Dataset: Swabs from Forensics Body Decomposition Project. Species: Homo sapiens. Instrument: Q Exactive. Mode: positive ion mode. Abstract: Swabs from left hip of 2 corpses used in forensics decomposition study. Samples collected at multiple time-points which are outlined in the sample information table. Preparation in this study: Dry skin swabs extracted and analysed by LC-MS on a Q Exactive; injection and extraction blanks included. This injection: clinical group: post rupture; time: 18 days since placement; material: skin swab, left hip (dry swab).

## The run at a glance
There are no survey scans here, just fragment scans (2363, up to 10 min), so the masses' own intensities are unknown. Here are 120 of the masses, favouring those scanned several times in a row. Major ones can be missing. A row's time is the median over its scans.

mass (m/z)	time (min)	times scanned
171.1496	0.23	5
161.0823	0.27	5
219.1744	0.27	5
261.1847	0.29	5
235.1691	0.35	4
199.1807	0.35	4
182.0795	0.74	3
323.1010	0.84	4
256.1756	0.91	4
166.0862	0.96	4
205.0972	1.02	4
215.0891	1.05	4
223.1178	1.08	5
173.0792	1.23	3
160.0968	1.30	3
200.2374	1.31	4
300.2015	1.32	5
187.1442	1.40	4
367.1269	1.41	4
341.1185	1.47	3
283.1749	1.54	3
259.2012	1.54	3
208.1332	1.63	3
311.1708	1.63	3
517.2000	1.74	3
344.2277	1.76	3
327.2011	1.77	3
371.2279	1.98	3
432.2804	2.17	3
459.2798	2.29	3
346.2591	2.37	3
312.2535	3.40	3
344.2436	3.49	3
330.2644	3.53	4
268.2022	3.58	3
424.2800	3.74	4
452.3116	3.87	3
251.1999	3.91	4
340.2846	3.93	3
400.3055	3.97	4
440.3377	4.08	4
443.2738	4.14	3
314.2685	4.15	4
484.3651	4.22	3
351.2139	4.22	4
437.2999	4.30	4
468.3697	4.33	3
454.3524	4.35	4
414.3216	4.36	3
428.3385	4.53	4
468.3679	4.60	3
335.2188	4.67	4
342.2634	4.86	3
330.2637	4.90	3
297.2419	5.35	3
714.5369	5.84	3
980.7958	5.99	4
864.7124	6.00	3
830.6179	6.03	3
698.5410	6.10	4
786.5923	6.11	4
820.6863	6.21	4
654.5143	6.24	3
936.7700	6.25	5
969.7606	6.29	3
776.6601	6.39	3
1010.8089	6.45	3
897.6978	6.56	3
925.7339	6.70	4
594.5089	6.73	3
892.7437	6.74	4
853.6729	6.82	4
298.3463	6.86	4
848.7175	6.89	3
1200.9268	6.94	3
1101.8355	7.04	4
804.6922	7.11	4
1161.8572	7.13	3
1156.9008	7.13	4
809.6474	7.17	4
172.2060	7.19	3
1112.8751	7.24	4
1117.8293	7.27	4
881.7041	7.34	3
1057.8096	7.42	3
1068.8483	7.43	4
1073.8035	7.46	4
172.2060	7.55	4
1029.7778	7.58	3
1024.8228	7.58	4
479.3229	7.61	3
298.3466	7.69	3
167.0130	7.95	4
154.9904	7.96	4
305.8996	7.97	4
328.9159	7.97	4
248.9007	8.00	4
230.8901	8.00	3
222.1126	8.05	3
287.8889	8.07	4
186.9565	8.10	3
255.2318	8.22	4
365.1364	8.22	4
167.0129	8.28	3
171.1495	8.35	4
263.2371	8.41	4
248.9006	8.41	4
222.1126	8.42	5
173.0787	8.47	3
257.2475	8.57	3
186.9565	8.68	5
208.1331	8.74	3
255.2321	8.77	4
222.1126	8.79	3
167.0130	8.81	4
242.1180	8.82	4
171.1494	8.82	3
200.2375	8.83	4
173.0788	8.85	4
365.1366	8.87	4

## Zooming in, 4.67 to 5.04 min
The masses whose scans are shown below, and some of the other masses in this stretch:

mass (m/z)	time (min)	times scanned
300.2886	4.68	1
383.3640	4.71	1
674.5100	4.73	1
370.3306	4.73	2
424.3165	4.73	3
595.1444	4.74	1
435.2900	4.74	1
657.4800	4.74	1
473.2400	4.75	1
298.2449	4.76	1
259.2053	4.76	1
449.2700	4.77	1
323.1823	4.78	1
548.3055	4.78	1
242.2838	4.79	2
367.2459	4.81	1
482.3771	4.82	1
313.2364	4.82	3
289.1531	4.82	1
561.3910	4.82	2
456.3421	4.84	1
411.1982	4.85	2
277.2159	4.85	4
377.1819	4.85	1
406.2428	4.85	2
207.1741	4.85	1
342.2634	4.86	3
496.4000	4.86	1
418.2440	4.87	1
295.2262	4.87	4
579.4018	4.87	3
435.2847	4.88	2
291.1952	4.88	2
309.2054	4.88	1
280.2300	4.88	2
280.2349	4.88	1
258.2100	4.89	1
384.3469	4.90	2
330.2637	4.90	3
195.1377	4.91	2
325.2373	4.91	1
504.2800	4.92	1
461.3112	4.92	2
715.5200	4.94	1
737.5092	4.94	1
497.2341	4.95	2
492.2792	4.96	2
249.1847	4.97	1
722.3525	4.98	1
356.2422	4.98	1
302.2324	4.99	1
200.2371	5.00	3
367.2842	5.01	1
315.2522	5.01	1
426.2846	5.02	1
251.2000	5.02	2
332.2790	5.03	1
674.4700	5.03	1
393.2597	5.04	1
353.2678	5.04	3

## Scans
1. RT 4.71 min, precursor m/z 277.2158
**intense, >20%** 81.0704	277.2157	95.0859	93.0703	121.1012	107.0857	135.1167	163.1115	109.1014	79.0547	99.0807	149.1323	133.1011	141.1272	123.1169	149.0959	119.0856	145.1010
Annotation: Composition C18H29O2+; not identified further. Confidence 1.00.
Annotated peaks: 277.2157 precursor; 163.1115 C11H15O+ (loss of C7H14O); 149.1323 C11H17+ (loss of C7H12O2); 149.0959 C10H13O+ (loss of C8H16O); 145.1010 C11H13+ (loss of C7H16O2); 141.1272 C9H17O+ (loss of C9H12O); 135.1167 C10H15+ (loss of C8H14O2); 123.1169 C9H15+ (loss of C9H14O2); 121.1012 C9H13+ (loss of C9H16O2); 119.0856 C9H11+ (loss of C9H18O2); 109.1014 C8H13+ (loss of C10H16O2); 107.0857 C8H11+ (loss of C10H18O2); 99.0807 C6H11O+ (loss of C12H18O); 95.0859 C7H11+ (loss of C11H18O2); 93.0703 C7H9+ (loss of C11H20O2); 81.0704 C6H9+ (loss of C12H20O2); 79.0547 C6H7+ (loss of C12H22O2)

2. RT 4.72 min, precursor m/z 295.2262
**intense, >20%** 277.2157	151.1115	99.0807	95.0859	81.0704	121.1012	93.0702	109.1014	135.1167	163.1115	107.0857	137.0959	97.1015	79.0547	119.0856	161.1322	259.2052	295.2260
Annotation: Composition C18H31O3+; not identified further. Confidence 1.00.
Annotated peaks: 295.2260 precursor; 277.2157 C18H29O2+ (loss of H2O); 259.2052 C18H27O+ (loss of 2 H2O); 163.1115 C11H15O+ (loss of C7H16O2); 161.1322 C12H17+ (loss of C6H14O3); 151.1115 C10H15O+ (loss of C8H16O2); 137.0959 C9H13O+ (loss of C9H18O2); 135.1167 C10H15+ (loss of C8H16O3); 121.1012 C9H13+ (loss of C9H18O3); 119.0856 C9H11+ (loss of C9H20O3); 109.1014 C8H13+ (loss of C10H18O3); 107.0857 C8H11+ (loss of C10H20O3); 99.0807 C6H11O+ (loss of C12H20O2); 97.1015 C7H13+ (loss of C11H18O3); 95.0859 C7H11+; 93.0702 C7H9+; 81.0704 C6H9+; 79.0547 C6H7+

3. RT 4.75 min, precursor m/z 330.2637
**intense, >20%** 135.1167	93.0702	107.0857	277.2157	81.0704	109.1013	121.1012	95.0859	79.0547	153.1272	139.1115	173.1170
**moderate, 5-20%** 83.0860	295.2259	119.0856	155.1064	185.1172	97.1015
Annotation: Composition C18H36NO4+; not identified further. Confidence 0.98. Class: Fatty Acyls.
Annotated peaks: 295.2259 C18H31O3+ (loss of H2O + NH3); 277.2157 C18H29O2+ (loss of 2 H2O + NH3); 185.1172 C10H17O3+ (loss of C8H19NO); 173.1170 C9H17O3+ (loss of C9H19NO); 155.1064 C9H15O2+ (loss of C9H21NO2); 153.1272 C10H17O+ (loss of C8H19NO3); 139.1115 C9H15O+ (loss of C9H21NO3); 135.1167 C10H15+; 121.1012 C9H13+; 119.0856 C9H11+; 109.1013 C8H13+; 107.0857 C8H11+; 97.1015 C7H13+; 95.0859 C7H11+; 93.0702 C7H9+; 83.0860 C6H11+; 81.0704 C6H9+; 79.0547 C6H7+

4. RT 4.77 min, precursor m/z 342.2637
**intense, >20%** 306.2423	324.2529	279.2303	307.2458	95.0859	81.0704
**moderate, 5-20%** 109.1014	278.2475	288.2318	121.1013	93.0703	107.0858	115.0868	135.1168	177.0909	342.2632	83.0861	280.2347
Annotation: Composition C19H36NO4+; not identified further. Confidence 1.00.
Annotated peaks: 342.2632 precursor; 324.2529 C19H34NO3+ (loss of H2O); 306.2423 C19H32NO2+ (loss of 2 H2O); 288.2318 C19H30NO+ (loss of 3 H2O); 278.2475 C18H32NO+ (loss of CH2O2 + H2O); 177.0909 C11H13O2+; 135.1168 C10H15+; 121.1013 C9H13+; 109.1014 C8H13+; 107.0858 C8H11+; 95.0859 C7H11+; 93.0703 C7H9+; 83.0861 C6H11+; 81.0704 C6H9+

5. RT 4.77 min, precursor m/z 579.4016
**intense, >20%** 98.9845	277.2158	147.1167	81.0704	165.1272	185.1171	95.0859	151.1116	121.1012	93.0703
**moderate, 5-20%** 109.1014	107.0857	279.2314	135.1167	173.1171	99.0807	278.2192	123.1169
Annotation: Low-mass fragments fit 147.1167 C11H15+, 135.1167 C10H15+, 123.1169 C9H15+, 121.1012 C9H13+, 109.1014 C8H13+, 107.0857 C8H11+, 99.0807 C6H11O+, 95.0859 C7H11+, 93.0703 C7H9+, 81.0704 C6H9+. Candidate ion formulas, none certain: C30H60O8P+ 0.47. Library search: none.

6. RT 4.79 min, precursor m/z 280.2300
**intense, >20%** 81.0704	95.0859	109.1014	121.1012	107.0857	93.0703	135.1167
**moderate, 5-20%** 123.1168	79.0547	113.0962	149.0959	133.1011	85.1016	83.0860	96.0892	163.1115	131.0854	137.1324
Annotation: Low-mass fragments fit 79.0547 C6H7+. No confident formula. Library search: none.

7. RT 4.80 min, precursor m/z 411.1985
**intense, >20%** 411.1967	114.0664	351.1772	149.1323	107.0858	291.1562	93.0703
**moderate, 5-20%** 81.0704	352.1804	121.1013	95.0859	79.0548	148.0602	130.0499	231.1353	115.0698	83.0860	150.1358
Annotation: Losses from the precursor: C2H4O2 to 351.1772. Low-mass fragments fit 149.1323 C11H17+, 130.0499 C5H8NO3+, 121.1013 C9H13+, 114.0664 C4H8N3O+, 107.0858 C8H11+, 95.0859 C7H11+, 93.0703 C7H9+, 83.0860 C6H11+, 81.0704 C6H9+, 79.0548 C6H7+. Candidate ion formulas, none certain: C17H27N6O6+ 0.14. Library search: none.

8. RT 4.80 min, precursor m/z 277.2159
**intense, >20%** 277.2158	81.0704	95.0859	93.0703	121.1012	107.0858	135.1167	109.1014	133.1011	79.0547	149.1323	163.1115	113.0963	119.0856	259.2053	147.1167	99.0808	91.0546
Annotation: Composition C18H29O2+; not identified further. Confidence 1.00.
Annotated peaks: 277.2158 precursor; 259.2053 C18H27O+ (loss of H2O); 163.1115 C11H15O+ (loss of C7H14O); 149.1323 C11H17+ (loss of C7H12O2); 147.1167 C11H15+ (loss of C7H14O2); 135.1167 C10H15+ (loss of C8H14O2); 121.1012 C9H13+ (loss of C9H16O2); 119.0856 C9H11+ (loss of C9H18O2); 113.0963 C7H13O+ (loss of C11H16O); 109.1014 C8H13+ (loss of C10H16O2); 107.0858 C8H11+ (loss of C10H18O2); 99.0808 C6H11O+ (loss of C12H18O); 95.0859 C7H11+ (loss of C11H18O2); 93.0703 C7H9+ (loss of C11H20O2); 91.0546 C7H7+ (loss of C11H22O2); 81.0704 C6H9+ (loss of C12H20O2); 79.0547 C6H7+ (loss of C12H22O2)

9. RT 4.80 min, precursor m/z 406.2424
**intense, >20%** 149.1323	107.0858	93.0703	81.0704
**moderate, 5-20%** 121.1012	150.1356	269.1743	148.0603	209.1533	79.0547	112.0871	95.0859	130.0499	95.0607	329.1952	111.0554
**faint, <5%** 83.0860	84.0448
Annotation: Ion C19H36NO8+, likely [M+NH4]+ of C19H32O8; structure open. Confidence 0.97. Class: Carboxylic acids and derivatives.
Annotated peaks: 329.1952 C17H29O6+ (loss of C2H7NO2); 269.1743 C15H25O4+ (loss of C4H11NO4); 209.1533 C13H21O2+ (loss of C6H15NO6); 149.1323 C11H17+; 121.1012 C9H13+; 107.0858 C8H11+; 95.0859 C7H11+; 93.0703 C7H9+; 83.0860 C6H11+; 81.0704 C6H9+; 79.0547 C6H7+

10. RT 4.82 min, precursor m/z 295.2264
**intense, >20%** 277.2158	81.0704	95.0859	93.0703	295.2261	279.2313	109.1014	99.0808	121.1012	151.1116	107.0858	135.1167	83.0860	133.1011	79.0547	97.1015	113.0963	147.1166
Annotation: Composition C18H31O3+; not identified further. Confidence 1.00.
Annotated peaks: 295.2261 precursor; 277.2158 C18H29O2+ (loss of H2O); 151.1116 C10H15O+ (loss of C8H16O2); 147.1166 C11H15+ (loss of C7H16O3); 135.1167 C10H15+ (loss of C8H16O3); 121.1012 C9H13+ (loss of C9H18O3); 113.0963 C7H13O+ (loss of C11H18O2); 109.1014 C8H13+ (loss of C10H18O3); 107.0858 C8H11+ (loss of C10H20O3); 99.0808 C6H11O+ (loss of C12H20O2); 97.1015 C7H13+ (loss of C11H18O3); 95.0859 C7H11+; 93.0703 C7H9+; 83.0860 C6H11+; 81.0704 C6H9+; 79.0547 C6H7+

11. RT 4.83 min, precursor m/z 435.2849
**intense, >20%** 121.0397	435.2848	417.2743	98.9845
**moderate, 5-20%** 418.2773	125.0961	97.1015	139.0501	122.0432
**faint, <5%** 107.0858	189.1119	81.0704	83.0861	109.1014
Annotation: Losses from the precursor: H2O to 417.2743. Candidate ion formulas, none certain: C24H39N2O5+ 0.87. If C24H39N2O5+: fragments: 417.2743 C24H37N2O4+, 189.1119 C9H17O4+, 139.0501 C6H7N2O2+, 125.0961 C8H13O+, 121.0397 C6H5N2O+, 109.1014 C8H13+, 107.0858 C8H11+, 97.1015 C7H13+, 83.0861 C6H11+, 81.0704 C6H9+. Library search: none.

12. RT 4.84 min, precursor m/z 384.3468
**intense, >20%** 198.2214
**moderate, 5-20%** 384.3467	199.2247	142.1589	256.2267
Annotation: Composition C23H46NO3+; not identified further. Confidence 0.99.
Annotated peaks: 384.3467 precursor; 256.2267 C15H30NO2+ (loss of C8H16O); 198.2214 C13H28N+ (loss of C10H18O3); 142.1589 C9H20N+

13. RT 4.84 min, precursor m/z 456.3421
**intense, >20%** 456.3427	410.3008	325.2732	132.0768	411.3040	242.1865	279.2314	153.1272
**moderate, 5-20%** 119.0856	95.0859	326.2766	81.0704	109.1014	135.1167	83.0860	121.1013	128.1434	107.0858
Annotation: Losses from the precursor: C2H6O to 410.3008. Low-mass fragments fit 135.1167 C10H15+, 128.1434 C8H18N+, 121.1013 C9H13+, 119.0856 C9H11+, 109.1014 C8H13+, 107.0858 C8H11+, 95.0859 C7H11+, 83.0860 C6H11+, 81.0704 C6H9+. Candidate ion formulas, none certain: C24H46N3O5+ 0.45. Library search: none.

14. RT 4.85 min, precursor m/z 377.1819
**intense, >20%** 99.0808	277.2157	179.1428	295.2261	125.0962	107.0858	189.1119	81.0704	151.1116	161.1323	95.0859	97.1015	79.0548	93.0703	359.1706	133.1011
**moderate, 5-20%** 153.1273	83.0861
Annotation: Ion formula probably C17H29O9+. This scan alone may not settle the call. Confidence 0.63.
Annotated peaks: 359.1706 C17H27O8+ (loss of H2O); 189.1119 C9H17O4+ (loss of C8H12O5); 179.1428 C12H19O+ (loss of C5H10O8); 161.1323 C12H17+; 153.1273 C10H17O+; 151.1116 C10H15O+; 125.0962 C8H13O+; 107.0858 C8H11+; 99.0808 C6H11O+; 97.1015 C7H13+; 95.0859 C7H11+; 93.0703 C7H9+; 83.0861 C6H11+; 81.0704 C6H9+; 79.0548 C6H7+

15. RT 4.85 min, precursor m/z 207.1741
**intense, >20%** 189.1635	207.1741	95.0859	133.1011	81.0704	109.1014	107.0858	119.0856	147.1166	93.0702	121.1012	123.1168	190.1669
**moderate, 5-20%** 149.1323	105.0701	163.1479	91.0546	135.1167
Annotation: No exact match. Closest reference: b-Caryophyllene oxide, C=C1CCC2OC2(C)CCC2C1CC2(C)C ([M+H]+ 221.1900), shifted by -14.0157 (-CH2). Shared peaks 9, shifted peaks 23. Ion C14H23O+, neutral C14H22O. Reads as one CH2 fewer (demethylated form or lower homolog). The link is tentative.
Annotated peaks: 207.1741 precursor; 189.1635 C14H21+ (loss of H2O); 163.1479 C12H19+ (loss of C2H4O); 149.1323 C11H17+ (loss of C3H6O); 147.1166 C11H15+ (loss of C3H8O); 135.1167 C10H15+ (loss of C4H8O); 123.1168 C9H15+ (loss of C5H8O); 121.1012 C9H13+ (loss of C5H10O); 119.0856 C9H11+ (loss of C5H12O); 109.1014 C8H13+ (loss of C6H10O); 107.0858 C8H11+ (loss of C6H12O); 105.0701 C8H9+ (loss of C6H14O); 95.0859 C7H11+ (loss of C7H12O); 93.0702 C7H9+ (loss of C7H14O); 91.0546 C7H7+ (loss of C7H16O); 81.0704 C6H9+ (loss of C8H14O)

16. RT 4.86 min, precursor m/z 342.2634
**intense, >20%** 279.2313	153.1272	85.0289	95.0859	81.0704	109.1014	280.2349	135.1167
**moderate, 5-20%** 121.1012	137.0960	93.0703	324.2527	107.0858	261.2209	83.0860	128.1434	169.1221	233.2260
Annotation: Composition C19H36NO4+; not identified further. Confidence 0.99.
Annotated peaks: 324.2527 C19H34NO3+ (loss of H2O); 279.2313 C18H31O2+ (loss of CH5NO2); 261.2209 C18H29O+; 233.2260 C17H29+ (loss of C2H7NO4); 169.1221 C10H17O2+ (loss of C9H19NO2); 153.1272 C10H17O+ (loss of C9H19NO3); 137.0960 C9H13O+; 135.1167 C10H15+; 128.1434 C8H18N+; 121.1012 C9H13+; 109.1014 C8H13+; 107.0858 C8H11+; 95.0859 C7H11+; 93.0703 C7H9+; 85.0289 C4H5O2+; 83.0860 C6H11+; 81.0704 C6H9+

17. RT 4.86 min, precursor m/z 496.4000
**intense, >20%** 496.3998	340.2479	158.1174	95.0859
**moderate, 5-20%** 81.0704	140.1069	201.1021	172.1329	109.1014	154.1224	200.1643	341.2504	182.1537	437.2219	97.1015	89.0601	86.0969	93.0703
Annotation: Ion formula probably C29H54NO5+. Confidence 0.79.
Annotated peaks: 496.3998 precursor; 340.2479 C19H34NO4+ (loss of C10H20O); 200.1643 C11H22NO2+; 182.1537 C11H20NO+; 172.1329 C9H18NO2+; 158.1174 C8H16NO2+; 154.1224 C9H16NO+; 140.1069 C8H14NO+; 109.1014 C8H13+; 97.1015 C7H13+; 95.0859 C7H11+; 93.0703 C7H9+; 86.0969 C5H12N+; 81.0704 C6H9+

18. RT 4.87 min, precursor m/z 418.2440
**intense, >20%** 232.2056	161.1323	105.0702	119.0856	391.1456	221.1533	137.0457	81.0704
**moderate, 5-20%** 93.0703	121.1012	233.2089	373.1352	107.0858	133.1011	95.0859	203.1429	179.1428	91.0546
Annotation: Composition C20H36NO8+; not identified further. Confidence 0.99. Class: Carboxylic acids and derivatives.
Annotated peaks: 232.2056 C16H26N+ (loss of C4H10O8); 221.1533 C14H21O2+ (loss of C6H15NO6); 203.1429 C14H19O+; 179.1428 C12H19O+; 161.1323 C12H17+; 121.1012 C9H13+; 119.0856 C9H11+; 107.0858 C8H11+; 105.0702 C8H9+; 95.0859 C7H11+; 93.0703 C7H9+; 91.0546 C7H7+; 81.0704 C6H9+

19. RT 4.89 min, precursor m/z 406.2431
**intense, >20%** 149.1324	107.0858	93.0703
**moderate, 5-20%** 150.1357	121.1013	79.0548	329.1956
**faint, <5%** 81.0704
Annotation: Ion C19H36NO8+, likely [M+NH4]+ of C19H32O8; structure open. Confidence 0.99.
Annotated peaks: 329.1956 C17H29O6+ (loss of C2H7NO2); 149.1324 C11H17+; 121.1013 C9H13+; 107.0858 C8H11+; 93.0703 C7H9+; 81.0704 C6H9+; 79.0548 C6H7+

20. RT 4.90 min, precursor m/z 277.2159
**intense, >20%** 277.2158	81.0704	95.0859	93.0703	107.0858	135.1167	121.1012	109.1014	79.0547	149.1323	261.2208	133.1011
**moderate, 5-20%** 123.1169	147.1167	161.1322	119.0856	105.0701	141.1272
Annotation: Composition C18H29O2+; not identified further. Confidence 1.00.
Annotated peaks: 277.2158 precursor; 161.1322 C12H17+ (loss of C6H12O2); 149.1323 C11H17+ (loss of C7H12O2); 147.1167 C11H15+ (loss of C7H14O2); 141.1272 C9H17O+ (loss of C9H12O); 135.1167 C10H15+ (loss of C8H14O2); 123.1169 C9H15+ (loss of C9H14O2); 121.1012 C9H13+ (loss of C9H16O2); 119.0856 C9H11+ (loss of C9H18O2); 109.1014 C8H13+ (loss of C10H16O2); 107.0858 C8H11+ (loss of C10H18O2); 105.0701 C8H9+ (loss of C10H20O2); 95.0859 C7H11+ (loss of C11H18O2); 93.0703 C7H9+ (loss of C11H20O2); 81.0704 C6H9+ (loss of C12H20O2); 79.0547 C6H7+ (loss of C12H22O2)

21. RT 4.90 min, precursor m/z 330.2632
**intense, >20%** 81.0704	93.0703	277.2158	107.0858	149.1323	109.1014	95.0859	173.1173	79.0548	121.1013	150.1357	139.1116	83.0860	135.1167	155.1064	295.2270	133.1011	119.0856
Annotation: Ion C18H36NO4+, likely [M+NH4]+ of C18H32O4; structure open. Confidence 0.95.
Annotated peaks: 295.2270 C18H31O3+ (loss of H2O + NH3); 277.2158 C18H29O2+ (loss of 2 H2O + NH3); 173.1173 C9H17O3+ (loss of C9H19NO); 155.1064 C9H15O2+ (loss of C9H21NO2); 149.1323 C11H17+; 139.1116 C9H15O+ (loss of C9H21NO3); 135.1167 C10H15+; 121.1013 C9H13+; 119.0856 C9H11+; 109.1014 C8H13+; 107.0858 C8H11+; 95.0859 C7H11+; 93.0703 C7H9+; 83.0860 C6H11+; 81.0704 C6H9+; 79.0548 C6H7+

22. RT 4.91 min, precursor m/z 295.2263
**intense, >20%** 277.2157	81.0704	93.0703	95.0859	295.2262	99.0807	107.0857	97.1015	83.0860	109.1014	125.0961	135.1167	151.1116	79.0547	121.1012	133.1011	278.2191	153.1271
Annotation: Composition C18H31O3+; not identified further. Confidence 1.00.
Annotated peaks: 295.2262 precursor; 277.2157 C18H29O2+ (loss of H2O); 153.1271 C10H17O+ (loss of C8H14O2); 151.1116 C10H15O+ (loss of C8H16O2); 135.1167 C10H15+ (loss of C8H16O3); 125.0961 C8H13O+ (loss of C10H18O2); 121.1012 C9H13+ (loss of C9H18O3); 109.1014 C8H13+ (loss of C10H18O3); 107.0857 C8H11+ (loss of C10H20O3); 99.0807 C6H11O+ (loss of C12H20O2); 97.1015 C7H13+ (loss of C11H18O3); 95.0859 C7H11+; 93.0703 C7H9+; 83.0860 C6H11+; 81.0704 C6H9+; 79.0547 C6H7+

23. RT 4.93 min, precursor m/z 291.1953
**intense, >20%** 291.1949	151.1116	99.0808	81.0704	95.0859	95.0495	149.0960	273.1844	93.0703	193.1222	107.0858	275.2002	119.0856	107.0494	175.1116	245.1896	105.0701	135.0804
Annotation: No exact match. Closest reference: FA 18:3;O ([M+H-H2O]+ 277.2162), shifted by +13.9793 (+O -H2). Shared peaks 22, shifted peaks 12. That gives C18H27O3+. The link is tentative.
Annotated peaks: 291.1949 precursor; 273.1844 C18H25O2+ (loss of H2O); 193.1222 C12H17O2+ (loss of C6H10O); 175.1116 C12H15O+ (loss of C6H12O2); 151.1116 C10H15O+ (loss of C8H12O2); 149.0960 C10H13O+ (loss of C8H14O2); 135.0804 C9H11O+ (loss of C9H16O2); 119.0856 C9H11+ (loss of C9H16O3); 107.0858 C8H11+ (loss of C10H16O3); 107.0494 C7H7O+ (loss of C11H20O2); 105.0701 C8H9+ (loss of C10H18O3); 99.0808 C6H11O+ (loss of C12H16O2); 95.0859 C7H11+ (loss of C11H16O3); 95.0495 C6H7O+ (loss of C12H20O2); 93.0703 C7H9+ (loss of C11H18O3); 81.0704 C6H9+

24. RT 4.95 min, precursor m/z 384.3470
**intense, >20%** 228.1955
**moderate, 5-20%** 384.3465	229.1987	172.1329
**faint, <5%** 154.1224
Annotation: Ion C23H46NO3+, likely [M+H]+ of C23H45NO3; structure open. Confidence 0.71.
Annotated peaks: 384.3465 precursor; 228.1955 C13H26NO2+ (loss of C10H20O); 172.1329 C9H18NO2+; 154.1224 C9H16NO+

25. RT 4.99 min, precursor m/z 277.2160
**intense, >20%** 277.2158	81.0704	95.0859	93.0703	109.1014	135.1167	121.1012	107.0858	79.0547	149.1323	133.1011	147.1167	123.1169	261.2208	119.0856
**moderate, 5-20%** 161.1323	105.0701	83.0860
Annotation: Composition C18H29O2+; not identified further. Confidence 1.00.
Annotated peaks: 277.2158 precursor; 161.1323 C12H17+ (loss of C6H12O2); 149.1323 C11H17+ (loss of C7H12O2); 147.1167 C11H15+ (loss of C7H14O2); 135.1167 C10H15+ (loss of C8H14O2); 123.1169 C9H15+ (loss of C9H14O2); 121.1012 C9H13+ (loss of C9H16O2); 119.0856 C9H11+ (loss of C9H18O2); 109.1014 C8H13+ (loss of C10H16O2); 107.0858 C8H11+ (loss of C10H18O2); 105.0701 C8H9+ (loss of C10H20O2); 95.0859 C7H11+ (loss of C11H18O2); 93.0703 C7H9+ (loss of C11H20O2); 83.0860 C6H11+ (loss of C12H18O2); 81.0704 C6H9+ (loss of C12H20O2); 79.0547 C6H7+ (loss of C12H22O2)

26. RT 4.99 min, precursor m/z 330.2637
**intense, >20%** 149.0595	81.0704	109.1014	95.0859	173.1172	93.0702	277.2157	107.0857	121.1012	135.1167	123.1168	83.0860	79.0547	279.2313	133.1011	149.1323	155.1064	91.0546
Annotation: Ion C18H36NO4+, likely [M+NH4]+ of C18H32O4; structure open. Confidence 0.95.
Annotated peaks: 277.2157 C18H29O2+ (loss of 2 H2O + NH3); 173.1172 C9H17O3+ (loss of C9H19NO); 155.1064 C9H15O2+ (loss of C9H21NO2); 149.1323 C11H17+; 149.0595 C9H9O2+; 135.1167 C10H15+; 123.1168 C9H15+; 121.1012 C9H13+; 109.1014 C8H13+; 107.0857 C8H11+; 95.0859 C7H11+; 93.0702 C7H9+; 91.0546 C7H7+; 83.0860 C6H11+; 81.0704 C6H9+; 79.0547 C6H7+

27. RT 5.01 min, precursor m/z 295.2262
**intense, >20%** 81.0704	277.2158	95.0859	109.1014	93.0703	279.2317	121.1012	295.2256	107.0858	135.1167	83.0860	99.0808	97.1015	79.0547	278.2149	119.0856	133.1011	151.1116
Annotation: Composition C18H31O3+; not identified further. Confidence 1.00.
Annotated peaks: 295.2256 precursor; 277.2158 C18H29O2+ (loss of H2O); 151.1116 C10H15O+ (loss of C8H16O2); 135.1167 C10H15+ (loss of C8H16O3); 121.1012 C9H13+ (loss of C9H18O3); 119.0856 C9H11+ (loss of C9H20O3); 109.1014 C8H13+ (loss of C10H18O3); 107.0858 C8H11+ (loss of C10H20O3); 99.0808 C6H11O+ (loss of C12H20O2); 97.1015 C7H13+ (loss of C11H18O3); 95.0859 C7H11+; 93.0703 C7H9+; 83.0860 C6H11+; 81.0704 C6H9+; 79.0547 C6H7+

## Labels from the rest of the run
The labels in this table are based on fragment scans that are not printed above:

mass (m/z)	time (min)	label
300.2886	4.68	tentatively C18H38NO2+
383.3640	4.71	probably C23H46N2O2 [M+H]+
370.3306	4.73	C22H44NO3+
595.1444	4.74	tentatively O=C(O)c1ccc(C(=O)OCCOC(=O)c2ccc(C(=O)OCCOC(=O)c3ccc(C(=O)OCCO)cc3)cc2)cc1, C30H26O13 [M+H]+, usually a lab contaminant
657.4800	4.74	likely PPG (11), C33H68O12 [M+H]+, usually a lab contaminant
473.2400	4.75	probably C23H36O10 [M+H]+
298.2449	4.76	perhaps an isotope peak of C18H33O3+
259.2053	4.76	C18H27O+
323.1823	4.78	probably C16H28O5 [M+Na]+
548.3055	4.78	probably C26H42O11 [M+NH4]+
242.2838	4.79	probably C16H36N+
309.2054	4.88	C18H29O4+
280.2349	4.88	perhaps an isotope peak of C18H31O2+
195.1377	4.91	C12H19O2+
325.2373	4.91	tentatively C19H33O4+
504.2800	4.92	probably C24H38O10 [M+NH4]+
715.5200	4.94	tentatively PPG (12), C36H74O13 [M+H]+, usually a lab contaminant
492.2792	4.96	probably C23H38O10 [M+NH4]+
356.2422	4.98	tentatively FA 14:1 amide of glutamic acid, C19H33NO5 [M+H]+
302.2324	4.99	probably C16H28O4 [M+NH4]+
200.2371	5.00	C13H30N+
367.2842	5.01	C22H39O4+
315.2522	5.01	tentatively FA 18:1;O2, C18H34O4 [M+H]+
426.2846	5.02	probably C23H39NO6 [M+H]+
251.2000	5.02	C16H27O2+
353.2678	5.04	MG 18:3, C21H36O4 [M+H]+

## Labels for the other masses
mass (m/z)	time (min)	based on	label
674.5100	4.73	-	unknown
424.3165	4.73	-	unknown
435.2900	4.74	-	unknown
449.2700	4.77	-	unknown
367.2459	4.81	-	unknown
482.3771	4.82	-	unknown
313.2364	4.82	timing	probably [M+H]+ of the molecule that gives 330.2637 (C18H32O4)
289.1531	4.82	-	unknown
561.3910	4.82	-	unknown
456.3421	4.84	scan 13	unknown
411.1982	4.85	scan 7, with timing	probably [M+Na]+ of the molecule that gives 406.2428 (C19H32O8)
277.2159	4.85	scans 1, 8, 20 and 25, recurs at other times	C18H29O2+ (perhaps background, or a peak's tail)
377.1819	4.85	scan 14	tentatively C17H29O9+
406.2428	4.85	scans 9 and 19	probably C19H32O8 [M+NH4]+
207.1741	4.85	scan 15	probably C14H22O [M+H]+
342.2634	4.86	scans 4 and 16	C19H36NO4+
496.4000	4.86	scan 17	tentatively C29H54NO5+
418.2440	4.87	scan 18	C20H36NO8+
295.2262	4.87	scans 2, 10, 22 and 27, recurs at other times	C18H31O3+ (perhaps background, or a peak's tail)
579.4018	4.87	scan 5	unknown
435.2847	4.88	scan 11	unknown
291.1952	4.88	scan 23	C18H27O3+
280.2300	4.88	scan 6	unknown
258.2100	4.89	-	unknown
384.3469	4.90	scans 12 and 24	probably C23H45NO3 [M+H]+
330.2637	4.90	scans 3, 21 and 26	probably C18H32O4 [M+NH4]+
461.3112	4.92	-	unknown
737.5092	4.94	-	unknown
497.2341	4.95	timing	probably [M+Na]+ of the molecule that gives 492.2792 (C23H38O10)
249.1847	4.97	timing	probably [M+H-2H2O]+ of the molecule that gives 302.2324 (C16H28O4)
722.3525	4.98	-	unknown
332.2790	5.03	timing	probably [M+NH4]+ of the molecule that gives 315.2522 (tentatively FA 18:1;O2)
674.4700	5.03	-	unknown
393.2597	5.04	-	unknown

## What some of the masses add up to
- At 4.85 min, 2 masses probably come from one molecule, C19H32O8: 406.2428 [M+NH4]+ and 411.1982 [M+Na]+.
- At 4.90 min, 2 masses probably come from one molecule, C18H32O4: 330.2637 [M+NH4]+ and 313.2364 [M+H]+.
- At 4.96 min, 2 masses probably come from one molecule, C23H38O10: 492.2792 [M+NH4]+ and 497.2341 [M+Na]+.
- At 4.99 min, 2 masses probably come from one molecule, C16H28O4: 302.2324 [M+NH4]+ and 249.1847 [M+H-2H2O]+.
- At 5.01 min, 2 masses probably come from one molecule, tentatively FA 18:1;O2 (C18H34O4): 315.2522 [M+H]+ and 332.2790 [M+NH4]+.